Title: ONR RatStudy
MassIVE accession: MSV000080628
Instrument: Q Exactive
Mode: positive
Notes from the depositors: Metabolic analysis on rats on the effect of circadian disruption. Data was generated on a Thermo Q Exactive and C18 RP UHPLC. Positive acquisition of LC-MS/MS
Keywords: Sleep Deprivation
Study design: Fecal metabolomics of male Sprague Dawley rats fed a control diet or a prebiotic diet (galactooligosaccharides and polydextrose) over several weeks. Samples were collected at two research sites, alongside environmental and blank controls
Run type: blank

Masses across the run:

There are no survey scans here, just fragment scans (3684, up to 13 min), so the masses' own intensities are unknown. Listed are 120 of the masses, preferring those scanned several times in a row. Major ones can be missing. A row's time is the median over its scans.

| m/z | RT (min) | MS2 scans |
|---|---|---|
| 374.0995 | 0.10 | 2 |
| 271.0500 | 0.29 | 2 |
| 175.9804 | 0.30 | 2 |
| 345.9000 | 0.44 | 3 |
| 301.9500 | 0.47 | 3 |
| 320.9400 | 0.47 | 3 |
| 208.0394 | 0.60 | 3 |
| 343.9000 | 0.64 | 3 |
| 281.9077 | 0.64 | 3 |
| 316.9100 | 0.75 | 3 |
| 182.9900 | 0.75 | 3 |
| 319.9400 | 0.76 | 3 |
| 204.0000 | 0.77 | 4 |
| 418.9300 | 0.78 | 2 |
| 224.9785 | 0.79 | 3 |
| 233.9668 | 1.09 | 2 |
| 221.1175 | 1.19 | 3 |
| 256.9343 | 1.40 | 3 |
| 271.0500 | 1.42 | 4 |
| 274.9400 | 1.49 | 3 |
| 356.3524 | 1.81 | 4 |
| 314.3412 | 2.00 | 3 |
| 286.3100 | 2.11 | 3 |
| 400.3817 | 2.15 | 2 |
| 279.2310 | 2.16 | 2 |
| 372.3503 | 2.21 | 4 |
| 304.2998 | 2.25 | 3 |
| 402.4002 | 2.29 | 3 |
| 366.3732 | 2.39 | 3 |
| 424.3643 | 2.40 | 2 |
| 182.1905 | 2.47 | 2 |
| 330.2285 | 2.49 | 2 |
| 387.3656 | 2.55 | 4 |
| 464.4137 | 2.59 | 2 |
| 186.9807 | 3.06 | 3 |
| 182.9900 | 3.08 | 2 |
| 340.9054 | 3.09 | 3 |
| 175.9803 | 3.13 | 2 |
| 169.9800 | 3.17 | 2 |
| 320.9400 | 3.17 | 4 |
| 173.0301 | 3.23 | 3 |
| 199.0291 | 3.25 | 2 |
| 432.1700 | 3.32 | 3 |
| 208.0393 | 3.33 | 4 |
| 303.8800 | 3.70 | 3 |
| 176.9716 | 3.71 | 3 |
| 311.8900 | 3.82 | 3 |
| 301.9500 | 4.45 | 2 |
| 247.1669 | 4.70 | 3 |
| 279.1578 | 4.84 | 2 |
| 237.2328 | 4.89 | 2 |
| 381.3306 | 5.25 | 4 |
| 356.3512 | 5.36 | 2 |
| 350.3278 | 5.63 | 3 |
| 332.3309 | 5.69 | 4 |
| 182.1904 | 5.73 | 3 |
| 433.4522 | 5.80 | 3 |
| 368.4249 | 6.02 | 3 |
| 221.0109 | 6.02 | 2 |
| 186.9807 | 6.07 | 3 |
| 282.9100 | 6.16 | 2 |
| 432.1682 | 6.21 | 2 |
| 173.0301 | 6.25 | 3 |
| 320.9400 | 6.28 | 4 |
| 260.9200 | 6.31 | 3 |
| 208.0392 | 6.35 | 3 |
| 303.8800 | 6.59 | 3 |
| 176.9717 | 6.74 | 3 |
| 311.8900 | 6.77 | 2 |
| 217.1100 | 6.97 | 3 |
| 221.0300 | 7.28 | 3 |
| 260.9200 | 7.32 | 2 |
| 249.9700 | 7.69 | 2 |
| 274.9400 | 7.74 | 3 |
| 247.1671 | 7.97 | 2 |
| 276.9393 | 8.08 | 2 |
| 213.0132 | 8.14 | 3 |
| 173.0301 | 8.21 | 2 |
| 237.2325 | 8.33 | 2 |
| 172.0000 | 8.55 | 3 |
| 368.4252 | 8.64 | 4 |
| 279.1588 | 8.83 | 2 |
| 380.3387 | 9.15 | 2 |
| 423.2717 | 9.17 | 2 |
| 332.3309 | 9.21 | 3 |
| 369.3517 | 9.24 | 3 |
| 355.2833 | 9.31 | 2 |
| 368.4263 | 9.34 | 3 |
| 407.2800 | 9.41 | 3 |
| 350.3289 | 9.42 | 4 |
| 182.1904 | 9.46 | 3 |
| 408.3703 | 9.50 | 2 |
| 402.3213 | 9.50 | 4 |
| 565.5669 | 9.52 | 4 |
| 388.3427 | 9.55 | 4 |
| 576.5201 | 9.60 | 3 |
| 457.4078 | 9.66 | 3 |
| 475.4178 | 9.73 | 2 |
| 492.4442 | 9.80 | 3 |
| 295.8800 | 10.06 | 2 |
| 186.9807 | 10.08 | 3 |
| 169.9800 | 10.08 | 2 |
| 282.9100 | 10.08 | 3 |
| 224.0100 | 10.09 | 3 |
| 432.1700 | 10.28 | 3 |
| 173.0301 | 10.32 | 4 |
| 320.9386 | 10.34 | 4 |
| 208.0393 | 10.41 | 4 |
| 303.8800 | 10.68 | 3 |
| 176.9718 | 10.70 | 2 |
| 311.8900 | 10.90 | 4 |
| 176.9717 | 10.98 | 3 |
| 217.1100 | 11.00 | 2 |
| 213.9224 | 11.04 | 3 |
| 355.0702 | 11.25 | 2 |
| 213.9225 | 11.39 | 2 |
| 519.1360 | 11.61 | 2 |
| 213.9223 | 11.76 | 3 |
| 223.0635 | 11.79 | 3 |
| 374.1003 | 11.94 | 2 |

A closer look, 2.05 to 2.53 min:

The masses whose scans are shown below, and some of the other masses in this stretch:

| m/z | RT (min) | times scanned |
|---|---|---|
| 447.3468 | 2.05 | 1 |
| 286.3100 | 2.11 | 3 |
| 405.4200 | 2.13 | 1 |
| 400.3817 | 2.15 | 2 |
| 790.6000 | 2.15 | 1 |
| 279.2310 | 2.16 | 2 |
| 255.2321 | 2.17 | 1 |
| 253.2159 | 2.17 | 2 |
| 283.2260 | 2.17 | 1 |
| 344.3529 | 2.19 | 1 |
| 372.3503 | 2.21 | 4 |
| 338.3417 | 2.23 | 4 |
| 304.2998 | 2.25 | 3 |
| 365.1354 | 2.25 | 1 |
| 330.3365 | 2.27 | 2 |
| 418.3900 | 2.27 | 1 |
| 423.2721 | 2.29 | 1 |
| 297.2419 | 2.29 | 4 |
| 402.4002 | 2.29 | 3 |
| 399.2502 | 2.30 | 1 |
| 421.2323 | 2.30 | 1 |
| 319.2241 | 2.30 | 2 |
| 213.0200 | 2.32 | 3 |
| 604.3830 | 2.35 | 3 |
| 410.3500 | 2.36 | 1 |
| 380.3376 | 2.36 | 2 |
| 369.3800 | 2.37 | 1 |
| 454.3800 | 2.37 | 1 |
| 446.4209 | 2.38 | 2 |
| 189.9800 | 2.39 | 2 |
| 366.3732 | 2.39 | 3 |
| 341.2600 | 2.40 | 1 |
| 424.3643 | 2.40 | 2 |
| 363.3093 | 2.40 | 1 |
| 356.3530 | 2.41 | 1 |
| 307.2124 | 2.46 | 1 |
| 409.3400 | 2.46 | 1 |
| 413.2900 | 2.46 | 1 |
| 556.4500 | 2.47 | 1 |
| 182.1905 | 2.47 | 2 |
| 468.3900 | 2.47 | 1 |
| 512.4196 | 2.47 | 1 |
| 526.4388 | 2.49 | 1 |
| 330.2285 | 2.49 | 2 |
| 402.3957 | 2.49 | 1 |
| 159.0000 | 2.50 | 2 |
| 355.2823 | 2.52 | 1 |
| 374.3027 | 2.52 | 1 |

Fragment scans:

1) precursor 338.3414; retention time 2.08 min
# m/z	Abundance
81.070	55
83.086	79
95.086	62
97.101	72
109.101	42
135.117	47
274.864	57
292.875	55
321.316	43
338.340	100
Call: Ion formula C22H44NO+; adduct and structure open.
Peak assignments:
  81.070 C6H9+
  83.086 C6H11+
  95.086 C7H11+
  97.101 C7H13+
  109.101 C8H13+
  135.117 C10H15+
  321.316 C22H41O+ (loss of NH3)
  338.340 C22H44NO+ (precursor)

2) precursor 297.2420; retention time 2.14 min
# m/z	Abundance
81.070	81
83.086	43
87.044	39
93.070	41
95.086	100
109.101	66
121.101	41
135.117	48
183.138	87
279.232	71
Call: Ion formula C18H33O3+; adduct and structure open.
Peak assignments:
  81.070 C6H9+
  83.086 C6H11+
  87.044 C4H7O2+
  93.070 C7H9+
  95.086 C7H11+
  109.101 C8H13+
  121.101 C9H13+
  135.117 C10H15+
  183.138 C11H19O2+
  279.232 C18H31O2+ (loss of H2O)

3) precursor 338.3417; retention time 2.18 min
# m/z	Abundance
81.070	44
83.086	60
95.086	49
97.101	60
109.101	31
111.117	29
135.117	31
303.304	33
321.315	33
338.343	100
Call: Ion formula C22H44NO+; adduct and structure open. Likely class: Fatty Acyls.
Peak assignments:
  81.070 C6H9+
  83.086 C6H11+
  95.086 C7H11+
  97.101 C7H13+
  109.101 C8H13+
  111.117 C8H15+
  135.117 C10H15+
  303.304 C22H39+ (loss of H2O + NH3)
  321.315 C22H41O+ (loss of NH3)
  338.343 C22H44NO+ (precursor)

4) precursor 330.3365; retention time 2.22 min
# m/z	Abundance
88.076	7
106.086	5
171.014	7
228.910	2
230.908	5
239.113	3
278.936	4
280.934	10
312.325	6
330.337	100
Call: Ion formula probably C20H44NO2+.

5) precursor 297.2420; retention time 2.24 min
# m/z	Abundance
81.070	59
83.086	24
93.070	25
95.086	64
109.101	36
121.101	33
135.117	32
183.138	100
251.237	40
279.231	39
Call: Ion formula C18H33O3+; adduct and structure open.
Peak assignments:
  81.070 C6H9+
  83.086 C6H11+
  93.070 C7H9+
  95.086 C7H11+
  109.101 C8H13+
  121.101 C9H13+
  135.117 C10H15+
  183.138 C11H19O2+
  251.237 C17H31O+ (loss of CH2O2)
  279.231 C18H31O2+ (loss of H2O)

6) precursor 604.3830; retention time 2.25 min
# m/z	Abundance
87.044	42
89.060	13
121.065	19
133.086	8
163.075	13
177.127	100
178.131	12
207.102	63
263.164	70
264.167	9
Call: Cc1cc(CCC(=O)OCCOCCOCCOC(=O)CCc2cc(C)c(O)c(C(C)(C)C)c2)cc(C(C)(C)C)c1O or a close isomer (C34H50O8, [M+NH4]+). Likely class: Benzene and substituted derivatives.
Possible structures for C34H50O8 [M+NH4]+ (probability):
  Cc1cc(CCC(=O)OCCOCCOCCOC(=O)CCc2cc(C)c(O)c(C(C)(C)C)c2)cc(C(C)(C)C)c1O: 43%
  not listed: 57%
Peak assignments:
  87.044 C4H7O2+
  121.065 C8H9O+
  163.075 C10H11O2+
  177.127 C12H17O+
  207.102 C12H15O3+
  263.164 C16H23O3+

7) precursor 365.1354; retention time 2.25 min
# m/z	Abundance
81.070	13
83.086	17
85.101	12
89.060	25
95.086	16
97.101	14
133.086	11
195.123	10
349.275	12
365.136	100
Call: Ion formula probably C20H22NaO5+.
Peak assignments:
  81.070 C6H9+
  83.086 C6H11+
  85.101 C6H13+
  95.086 C7H11+
  97.101 C7H13+
  365.136 C20H22NaO5+ (precursor)

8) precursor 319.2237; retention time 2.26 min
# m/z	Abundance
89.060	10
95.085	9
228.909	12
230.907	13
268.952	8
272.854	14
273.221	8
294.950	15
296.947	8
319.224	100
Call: Ion formula C18H32NaO3+; adduct and structure open. Another ion of the same compound would help confirm this.

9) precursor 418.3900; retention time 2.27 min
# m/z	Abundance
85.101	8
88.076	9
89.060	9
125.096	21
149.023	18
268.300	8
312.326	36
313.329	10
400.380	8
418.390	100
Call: Neutral losses: H2O to 400.380. No confident formula. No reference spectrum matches.

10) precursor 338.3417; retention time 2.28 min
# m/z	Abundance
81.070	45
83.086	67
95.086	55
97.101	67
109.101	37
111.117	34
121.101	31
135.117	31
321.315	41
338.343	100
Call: Ion formula C22H44NO+; adduct and structure open. Likely class: Fatty Acyls.
Peak assignments:
  81.070 C6H9+
  83.086 C6H11+
  95.086 C7H11+
  97.101 C7H13+
  109.101 C8H13+
  111.117 C8H15+
  121.101 C9H13+
  135.117 C10H15+
  321.315 C22H41O+ (loss of NH3)
  338.343 C22H44NO+ (precursor)

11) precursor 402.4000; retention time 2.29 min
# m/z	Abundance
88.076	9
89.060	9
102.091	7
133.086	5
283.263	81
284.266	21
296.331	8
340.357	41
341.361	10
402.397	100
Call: No confident formula. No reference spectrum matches.

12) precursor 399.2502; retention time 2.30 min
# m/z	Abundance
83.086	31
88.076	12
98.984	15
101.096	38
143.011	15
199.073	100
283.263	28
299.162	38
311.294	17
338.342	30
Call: Likely Tri(butoxyethyl)phosphate, CCCCOCCOP(=O)(OCCOCCCC)OCCOCCCC (C18H39O7P, [M+H]+). Likely class: Organic phosphoric acids and derivatives.
Possible structures for C18H39O7P [M+H]+ (probability):
  Tri(butoxyethyl)phosphate, CCCCOCCOP(=O)(OCCOCCCC)OCCOCCCC: 84%
  not listed: 16%
Peak assignments:
  83.086 C6H11+
  98.984 H4O4P+
  101.096 C6H13O+ (*CCOCCCC)
  143.011 C2H8O5P+
  199.073 C6H16O5P+
  299.162 C12H28O6P+ (*OP(=O)(OCCOCCCC)OCCOCCCC)

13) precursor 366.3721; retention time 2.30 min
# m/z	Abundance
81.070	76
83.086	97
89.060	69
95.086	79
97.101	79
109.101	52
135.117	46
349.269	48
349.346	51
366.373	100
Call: C24H48NO+; most likely C24H47NO as [M+H]+. No structure assigned. Likely class: Fatty Acyls.
Peak assignments:
  81.070 C6H9+
  83.086 C6H11+
  95.086 C7H11+
  97.101 C7H13+
  109.101 C8H13+
  135.117 C10H15+
  349.346 C24H45O+ (loss of NH3)
  366.373 C24H48NO+ (precursor)

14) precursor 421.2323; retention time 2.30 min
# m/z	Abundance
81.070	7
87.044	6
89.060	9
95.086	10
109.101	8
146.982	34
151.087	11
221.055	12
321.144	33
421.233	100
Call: Appears at about the same time as scan 12, and the two masses fit one molecule, C18H39O7P, as [M+H]+ there and [M+Na]+ here. Likely Tri(butoxyethyl)phosphate, CCCCOCCOP(=O)(OCCOCCCC)OCCOCCCC (C18H39O7P, [M+Na]+). Likely class: Organic phosphoric acids and derivatives.
Possible structures for C18H39O7P [M+Na]+ (probability):
  Tri(butoxyethyl)phosphate, CCCCOCCOP(=O)(OCCOCCCC)OCCOCCCC: 77%
  tris[2-(2-methylpropoxy)ethyl] phosphate, CC(C)COCCOP(=O)(OCCOCC(C)C)OCCOCC(C)C: 5%
  tris(6-hydroxyhexyl) phosphate, O=P(OCCCCCCO)(OCCCCCCO)OCCCCCCO: 4%
  not listed: 14%
Peak assignments:
  81.070 C6H9+
  87.044 C4H7O2+
  89.060 C4H9O2+
  95.086 C7H11+
  109.101 C8H13+
  146.982 C2H5NaO4P+
  221.055 C6H15NaO5P+
  321.144 C12H27NaO6P+
  421.233 C18H39NaO7P+ (precursor)

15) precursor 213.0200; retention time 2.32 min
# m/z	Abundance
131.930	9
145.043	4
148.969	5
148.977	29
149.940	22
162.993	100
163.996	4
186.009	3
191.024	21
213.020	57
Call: Reads as metal adduct ion.

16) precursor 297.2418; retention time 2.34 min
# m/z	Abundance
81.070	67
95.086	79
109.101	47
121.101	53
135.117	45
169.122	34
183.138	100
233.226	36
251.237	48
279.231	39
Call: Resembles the [M+H]+ spectrum of 8-hydroxy-8-(3-octyloxiran-2-yl)octanoic acid (CCCCCCCCC1OC1C(O)CCCCCCC(=O)O, m/z 315.2530); the precursor differs by -H2O. That gives C18H33O3+. The link is tentative.
Peak assignments:
  81.070 C6H9+
  95.086 C7H11+
  109.101 C8H13+
  121.101 C9H13+
  135.117 C10H15+
  233.226 C17H29+ (loss of CH2O2 + H2O)
  251.237 C17H31O+ (loss of CH2O2)
  279.231 C18H31O2+ (loss of H2O)

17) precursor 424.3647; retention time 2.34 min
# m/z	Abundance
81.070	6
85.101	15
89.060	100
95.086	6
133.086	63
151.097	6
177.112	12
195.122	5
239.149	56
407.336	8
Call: Laureth-5, CCCCCCCCCCCCOCCOCCOCCOCCOCCO or a close isomer (C22H46O6, [M+NH4]+). Likely class: Organooxygen compounds.
Possible structures for C22H46O6 [M+NH4]+ (probability):
  Laureth-5, CCCCCCCCCCCCOCCOCCOCCOCCOCCO: 40%
  not listed: 60%
Peak assignments:
  81.070 C6H9+
  85.101 C6H13+
  95.086 C7H11+
  151.097 C6H15O4+
  195.122 C8H19O5+
  239.149 C10H23O6+
  407.336 C22H47O6+ (loss of NH3)

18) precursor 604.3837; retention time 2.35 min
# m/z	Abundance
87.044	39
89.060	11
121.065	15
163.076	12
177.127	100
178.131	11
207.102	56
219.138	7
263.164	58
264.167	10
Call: Cc1cc(CCC(=O)OCCOCCOCCOC(=O)CCc2cc(C)c(O)c(C(C)(C)C)c2)cc(C(C)(C)C)c1O or a close isomer (C34H50O8, [M+NH4]+). Likely class: Benzene and substituted derivatives.
Possible structures for C34H50O8 [M+NH4]+ (probability):
  Cc1cc(CCC(=O)OCCOCCOCCOC(=O)CCc2cc(C)c(O)c(C(C)(C)C)c2)cc(C(C)(C)C)c1O: 43%
  not listed: 57%
Peak assignments:
  87.044 C4H7O2+
  121.065 C8H9O+
  163.076 C10H11O2+
  177.127 C12H17O+
  207.102 C12H15O3+
  219.138 C14H19O2+
  263.164 C16H23O3+

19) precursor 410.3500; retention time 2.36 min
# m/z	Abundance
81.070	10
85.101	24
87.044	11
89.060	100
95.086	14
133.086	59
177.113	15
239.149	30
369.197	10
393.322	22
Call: Tentatively 2-[2-[2-[2-(2-undecoxyethoxy)ethoxy]ethoxy]ethoxy]ethanol, CCCCCCCCCCCOCCOCCOCCOCCOCCO or a related isomer (C21H44O6, [M+NH4]+). Likely class: Organooxygen compounds.
Peak assignments:
  81.070 C6H9+
  85.101 C6H13+
  87.044 C4H7O2+
  95.086 C7H11+
  239.149 C10H23O6+
  393.322 C21H45O6+ (loss of NH3)

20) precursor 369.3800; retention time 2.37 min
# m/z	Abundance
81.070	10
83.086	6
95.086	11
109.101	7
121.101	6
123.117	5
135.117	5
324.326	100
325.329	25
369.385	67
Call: Tentatively Stearamidopropyl dimethylamine, CCCCCCCCCCCCCCCCCC(=O)NCCCN(C)C or a related isomer (C23H48N2O, [M+H]+). This scan alone may not settle the call.
Peak assignments:
  81.070 C6H9+
  83.086 C6H11+
  95.086 C7H11+
  109.101 C8H13+
  121.101 C9H13+
  123.117 C9H15+
  135.117 C10H15+
  324.326 C21H42NO+ (loss of C2H7N)
  369.385 C23H49N2O+ (precursor)

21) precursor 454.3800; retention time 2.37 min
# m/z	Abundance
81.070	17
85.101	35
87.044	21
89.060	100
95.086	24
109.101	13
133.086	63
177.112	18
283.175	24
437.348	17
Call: No confident formula. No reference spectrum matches.

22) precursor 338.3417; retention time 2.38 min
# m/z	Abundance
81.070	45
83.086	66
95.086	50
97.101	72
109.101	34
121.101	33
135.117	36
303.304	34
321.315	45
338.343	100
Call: Ion formula C22H44NO+; adduct and structure open. Likely class: Fatty Acyls.
Peak assignments:
  81.070 C6H9+
  83.086 C6H11+
  95.086 C7H11+
  97.101 C7H13+
  109.101 C8H13+
  121.101 C9H13+
  135.117 C10H15+
  303.304 C22H39+ (loss of H2O + NH3)
  321.315 C22H41O+ (loss of NH3)
  338.343 C22H44NO+ (precursor)

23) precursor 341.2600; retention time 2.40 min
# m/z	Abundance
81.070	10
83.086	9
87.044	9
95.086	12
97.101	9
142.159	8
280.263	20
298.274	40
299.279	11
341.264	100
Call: No confident formula. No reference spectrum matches.

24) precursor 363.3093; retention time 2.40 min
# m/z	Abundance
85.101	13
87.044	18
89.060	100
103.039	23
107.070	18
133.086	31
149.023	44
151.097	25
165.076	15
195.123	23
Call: C20H43O5+; most likely C20H42O5 as [M+H]+. No structure assigned. Likely class: Organooxygen compounds.
Possible structures for C20H42O5 [M+H]+ (probability):
  3,6,9,12-Tetraoxatetracosan-1-ol, CCCCCCCCCCCCOCCOCCOCCOCCO: 21%
  2-[2-[2-[2-(2-methylundecoxy)ethoxy]ethoxy]ethoxy]ethanol, CCCCCCCCCC(C)COCCOCCOCCOCCO: 4%
  2-[2-[2-[2-(4-ethyldecoxy)ethoxy]ethoxy]ethoxy]ethanol, CCCCCCC(CC)CCCOCCOCCOCCOCCO: 3%
  not listed: 72%
Peak assignments:
  85.101 C6H13+
  87.044 C4H7O2+
  103.039 C4H7O3+
  107.070 C4H11O3+
  151.097 C6H15O4+
  165.076 C6H13O5+
  195.123 C8H19O5+

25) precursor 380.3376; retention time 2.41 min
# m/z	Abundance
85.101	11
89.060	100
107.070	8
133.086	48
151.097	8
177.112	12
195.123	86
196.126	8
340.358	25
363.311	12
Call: Appears at about the same time as scan 24, and the two masses fit one molecule, C20H42O5, as [M+H]+ there and [M+NH4]+ here. Likely 3,6,9,12-Tetraoxatetracosan-1-ol, CCCCCCCCCCCCOCCOCCOCCOCCO or a close isomer (C20H42O5, [M+NH4]+). Likely class: Organooxygen compounds.
Possible structures for C20H42O5 [M+NH4]+ (probability):
  3,6,9,12-Tetraoxatetracosan-1-ol, CCCCCCCCCCCCOCCOCCOCCOCCO: 34%
  2-[2-[2-(2-dodecan-2-yloxyethoxy)ethoxy]ethoxy]ethanol, CCCCCCCCCCC(C)OCCOCCOCCOCCO: 9%
  2-[2-[2-(2-dodecan-3-yloxyethoxy)ethoxy]ethoxy]ethanol, CCCCCCCCCC(CC)OCCOCCOCCOCCO: 6%
  not listed: 51%
Peak assignments:
  85.101 C6H13+
  107.070 C4H11O3+
  151.097 C6H15O4+
  195.123 C8H19O5+
  363.311 C20H43O5+ (loss of NH3)

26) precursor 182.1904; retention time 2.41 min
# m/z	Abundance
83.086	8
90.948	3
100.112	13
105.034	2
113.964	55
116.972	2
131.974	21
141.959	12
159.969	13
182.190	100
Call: Ion formula C12H24N+; adduct and structure open.

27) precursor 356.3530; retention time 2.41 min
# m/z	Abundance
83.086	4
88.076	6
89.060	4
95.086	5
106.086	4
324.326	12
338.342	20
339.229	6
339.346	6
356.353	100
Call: C22H46NO2+; most likely C22H45NO2 as [M+H]+. No structure assigned.
Possible structures for C22H45NO2 [M+H]+ (probability):
  n-oleyldiethanolamine, CCCCCCCCC=CCCCCCCCCN(CCO)CCO: 40%
  not listed: 60%
Peak assignments:
  83.086 C6H11+
  88.076 C4H10NO+
  95.086 C7H11+
  106.086 C4H12NO2+
  324.326 C21H42NO+ (loss of CH4O)
  338.342 C22H44NO+ (loss of H2O)
  356.353 C22H46NO2+ (precursor)

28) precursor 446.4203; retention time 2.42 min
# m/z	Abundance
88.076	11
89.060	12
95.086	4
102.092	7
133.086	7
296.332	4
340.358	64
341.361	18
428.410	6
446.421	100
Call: C26H56NO4+; most likely C26H55NO4 as [M+H]+. No structure assigned.
Possible structures for C26H55NO4 [M+H]+ (probability):
  CCCCCCCCCCCCCCCCCCN(CCO)CCOCCOCCO (in silico): 16%
  not listed: 84%
Peak assignments:
  88.076 C4H10NO+
  95.086 C7H11+
  102.092 C5H12NO+
  296.332 C20H42N+
  340.358 C22H46NO+
  428.410 C26H54NO3+ (loss of H2O)
  446.421 C26H56NO4+ (precursor)

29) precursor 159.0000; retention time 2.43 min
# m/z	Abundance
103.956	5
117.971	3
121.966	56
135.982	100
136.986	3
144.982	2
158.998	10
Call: Reads as inorganic or metal-containing ion.

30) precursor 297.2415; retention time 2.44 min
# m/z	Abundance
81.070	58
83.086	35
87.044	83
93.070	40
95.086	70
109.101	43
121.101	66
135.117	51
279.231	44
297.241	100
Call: Ion formula C18H33O3+; adduct and structure open.
Peak assignments:
  81.070 C6H9+
  83.086 C6H11+
  87.044 C4H7O2+
  93.070 C7H9+
  95.086 C7H11+
  109.101 C8H13+
  121.101 C9H13+
  135.117 C10H15+
  279.231 C18H31O2+ (loss of H2O)
  297.241 C18H33O3+ (precursor)

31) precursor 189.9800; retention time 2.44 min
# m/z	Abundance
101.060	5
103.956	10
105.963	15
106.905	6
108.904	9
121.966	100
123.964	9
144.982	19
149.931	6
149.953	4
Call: Reads as inorganic or metal-containing ion.

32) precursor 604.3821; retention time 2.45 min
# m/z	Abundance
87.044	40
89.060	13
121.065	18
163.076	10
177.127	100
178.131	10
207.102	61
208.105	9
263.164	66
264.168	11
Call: Cc1cc(CCC(=O)OCCOCCOCCOC(=O)CCc2cc(C)c(O)c(C(C)(C)C)c2)cc(C(C)(C)C)c1O or a close isomer (C34H50O8, [M+NH4]+). Likely class: Benzene and substituted derivatives.
Possible structures for C34H50O8 [M+NH4]+ (probability):
  Cc1cc(CCC(=O)OCCOCCOCCOC(=O)CCc2cc(C)c(O)c(C(C)(C)C)c2)cc(C(C)(C)C)c1O: 42%
  not listed: 58%
Peak assignments:
  87.044 C4H7O2+
  121.065 C8H9O+
  163.076 C10H11O2+
  177.127 C12H17O+
  207.102 C12H15O3+
  263.164 C16H23O3+

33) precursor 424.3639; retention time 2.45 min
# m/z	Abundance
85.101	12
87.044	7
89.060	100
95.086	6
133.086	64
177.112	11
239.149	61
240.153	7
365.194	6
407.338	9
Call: Laureth-5, CCCCCCCCCCCCOCCOCCOCCOCCOCCO or a close isomer (C22H46O6, [M+NH4]+). Likely class: Organooxygen compounds.
Possible structures for C22H46O6 [M+NH4]+ (probability):
  Laureth-5, CCCCCCCCCCCCOCCOCCOCCOCCOCCO: 40%
  not listed: 60%
Peak assignments:
  85.101 C6H13+
  87.044 C4H7O2+
  95.086 C7H11+
  239.149 C10H23O6+
  407.338 C22H47O6+ (loss of NH3)

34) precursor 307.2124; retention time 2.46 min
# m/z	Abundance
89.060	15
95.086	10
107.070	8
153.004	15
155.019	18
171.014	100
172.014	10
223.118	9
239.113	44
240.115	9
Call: No confident formula. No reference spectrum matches.

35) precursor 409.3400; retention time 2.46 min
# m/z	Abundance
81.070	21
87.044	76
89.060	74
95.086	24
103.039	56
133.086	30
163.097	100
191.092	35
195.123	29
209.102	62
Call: No confident formula. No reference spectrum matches.

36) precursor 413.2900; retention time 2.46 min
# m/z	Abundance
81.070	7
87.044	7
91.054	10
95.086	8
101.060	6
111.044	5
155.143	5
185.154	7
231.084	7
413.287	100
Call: Ion formula probably C23H41O6+.
Peak assignments:
  81.070 C6H9+
  87.044 C4H7O2+
  91.054 C7H7+
  95.086 C7H11+
  101.060 C5H9O2+
  111.044 C6H7O2+
  155.143 C10H19O+
  185.154 C11H21O2+
  413.287 C23H41O6+ (precursor)

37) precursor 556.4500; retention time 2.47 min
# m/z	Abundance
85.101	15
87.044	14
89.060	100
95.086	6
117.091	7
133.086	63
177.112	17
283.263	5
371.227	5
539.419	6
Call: No confident formula. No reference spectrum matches.

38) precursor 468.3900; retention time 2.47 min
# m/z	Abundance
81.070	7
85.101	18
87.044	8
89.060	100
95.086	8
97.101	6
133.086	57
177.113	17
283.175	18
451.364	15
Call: C24H54NO7+; most likely C24H50O7 as [M+NH4]+. No structure assigned. Likely class: Organooxygen compounds.
Possible structures for C24H50O7 [M+NH4]+ (probability):
  Hexaethylene glycol monododecyl ether, CCCCCCCCCCCCOCCOCCOCCOCCOCCOCCO: 20%
  CCCCCCCCCCC(C)OCCOCCOCCOCCOCCOCCO (in silico): 5%
  not listed: 75%
Peak assignments:
  81.070 C6H9+
  85.101 C6H13+
  87.044 C4H7O2+
  95.086 C7H11+
  97.101 C7H13+
  283.175 C12H27O7+
  451.364 C24H51O7+ (loss of NH3)

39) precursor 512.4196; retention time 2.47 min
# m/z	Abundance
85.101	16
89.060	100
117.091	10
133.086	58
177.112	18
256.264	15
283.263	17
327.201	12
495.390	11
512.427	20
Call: C26H58NO8+; most likely C26H54O8 as [M+NH4]+. No structure assigned. Likely class: Organooxygen compounds.
Peak assignments:
  85.101 C6H13+
  89.060 C4H9O2+
  117.091 C6H13O2+
  133.086 C6H13O3+
  177.112 C8H17O4+
  256.264 C16H34NO+
  327.201 C14H31O8+
  495.390 C26H55O8+ (loss of NH3)

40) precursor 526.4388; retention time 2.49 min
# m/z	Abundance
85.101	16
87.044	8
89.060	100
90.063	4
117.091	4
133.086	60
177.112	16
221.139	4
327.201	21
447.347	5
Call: No confident formula. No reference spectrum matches.

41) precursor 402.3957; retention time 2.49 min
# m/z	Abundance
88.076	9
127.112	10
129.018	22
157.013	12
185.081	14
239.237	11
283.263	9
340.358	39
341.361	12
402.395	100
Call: No confident formula. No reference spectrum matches.

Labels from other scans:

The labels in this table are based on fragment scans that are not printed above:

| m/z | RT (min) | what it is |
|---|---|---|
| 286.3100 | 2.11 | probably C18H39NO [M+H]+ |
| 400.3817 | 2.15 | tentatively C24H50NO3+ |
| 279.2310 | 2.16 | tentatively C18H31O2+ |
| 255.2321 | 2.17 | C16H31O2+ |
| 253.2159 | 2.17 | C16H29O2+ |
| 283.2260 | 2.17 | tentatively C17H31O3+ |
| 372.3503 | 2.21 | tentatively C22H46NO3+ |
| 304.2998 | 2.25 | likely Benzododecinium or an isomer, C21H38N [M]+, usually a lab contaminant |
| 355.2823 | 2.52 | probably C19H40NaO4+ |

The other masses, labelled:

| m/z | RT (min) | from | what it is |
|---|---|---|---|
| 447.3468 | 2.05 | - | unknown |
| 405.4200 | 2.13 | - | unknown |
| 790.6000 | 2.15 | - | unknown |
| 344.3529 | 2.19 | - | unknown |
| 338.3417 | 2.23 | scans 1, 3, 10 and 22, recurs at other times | C22H44NO+ (perhaps background, or a peak's tail) |
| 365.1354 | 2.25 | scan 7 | tentatively C20H22NaO5+ |
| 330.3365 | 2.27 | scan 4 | tentatively C20H44NO2+ |
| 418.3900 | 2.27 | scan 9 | unknown |
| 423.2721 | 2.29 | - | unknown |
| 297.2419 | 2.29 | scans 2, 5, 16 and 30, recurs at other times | C18H33O3+ (perhaps background, or a peak's tail) |
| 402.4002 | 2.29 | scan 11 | unknown |
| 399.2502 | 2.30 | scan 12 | likely Tri(butoxyethyl)phosphate, C18H39O7P [M+H]+, usually a lab contaminant |
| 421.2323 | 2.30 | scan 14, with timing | probably [M+Na]+ of the molecule that gives 399.2502 (likely Tri(butoxyethyl)phosphate), usually a lab contaminant |
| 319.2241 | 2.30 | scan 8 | probably C18H32NaO3+ |
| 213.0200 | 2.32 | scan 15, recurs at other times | probably a metal adduct ion (perhaps background, or a peak's tail) |
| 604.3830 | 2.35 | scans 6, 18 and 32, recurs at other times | Cc1cc(CCC(=O)OCCOCCOCCOC(=O)CCc2cc(C)c(O)c(C(C)(C)C)c2)cc(C(C)(C)C)c1O or an isomer, C34H50O8 [M+NH4]+, usually a lab contaminant (perhaps background, or a peak's tail) |
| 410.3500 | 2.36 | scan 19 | tentatively 2-[2-[2-[2-(2-undecoxyethoxy)ethoxy]ethoxy]ethoxy]ethanol or an isomer, C21H44O6 [M+NH4]+, usually a lab contaminant |
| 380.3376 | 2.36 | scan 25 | likely 3,6,9,12-Tetraoxatetracosan-1-ol or an isomer, C20H42O5 [M+NH4]+, usually a lab contaminant |
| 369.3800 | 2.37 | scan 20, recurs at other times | tentatively Stearamidopropyl dimethylamine or an isomer, C23H48N2O [M+H]+, usually a lab contaminant (perhaps background, or a peak's tail) |
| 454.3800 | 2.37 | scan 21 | unknown |
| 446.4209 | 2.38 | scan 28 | probably C26H55NO4 [M+H]+ |
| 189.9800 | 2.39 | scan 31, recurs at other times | probably an inorganic or metal-containing ion (perhaps background, or a peak's tail) |
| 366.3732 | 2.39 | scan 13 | probably C24H47NO [M+H]+ |
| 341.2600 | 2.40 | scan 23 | unknown |
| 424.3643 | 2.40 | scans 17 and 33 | Laureth-5 or an isomer, C22H46O6 [M+NH4]+, usually a lab contaminant |
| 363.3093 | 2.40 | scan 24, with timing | probably [M+H]+ of the molecule that gives 380.3376 (likely 3,6,9,12-Tetraoxatetracosan-1-ol or an isomer), usually a lab contaminant |
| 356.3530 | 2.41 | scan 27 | probably C22H45NO2 [M+H]+ |
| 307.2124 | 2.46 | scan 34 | unknown |
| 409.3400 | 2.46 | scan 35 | unknown |
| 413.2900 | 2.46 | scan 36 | tentatively C23H41O6+ |
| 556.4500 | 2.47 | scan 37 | unknown |
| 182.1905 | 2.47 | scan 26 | probably C12H24N+ |
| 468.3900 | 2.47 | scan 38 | probably C24H50O7 [M+NH4]+ |
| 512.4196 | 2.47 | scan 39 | probably C26H54O8 [M+NH4]+ |
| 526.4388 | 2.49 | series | probably an ethoxylated polymer, in a series with steps of C2H4O |
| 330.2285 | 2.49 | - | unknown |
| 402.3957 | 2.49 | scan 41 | unknown |
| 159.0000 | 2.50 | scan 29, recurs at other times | probably an inorganic or metal-containing ion (perhaps background, or a peak's tail) |
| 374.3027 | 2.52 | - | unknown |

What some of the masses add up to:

- At 2.30 min, 2 masses probably come from one molecule, likely Tri(butoxyethyl)phosphate (C18H39O7P), usually a lab contaminant: 399.2502 [M+H]+ and 421.2323 [M+Na]+.
- At 2.36 min, 2 masses probably come from one molecule, likely 3,6,9,12-Tetraoxatetracosan-1-ol or an isomer (C20H42O5), usually a lab contaminant: 380.3376 [M+NH4]+ and 363.3093 [M+H]+.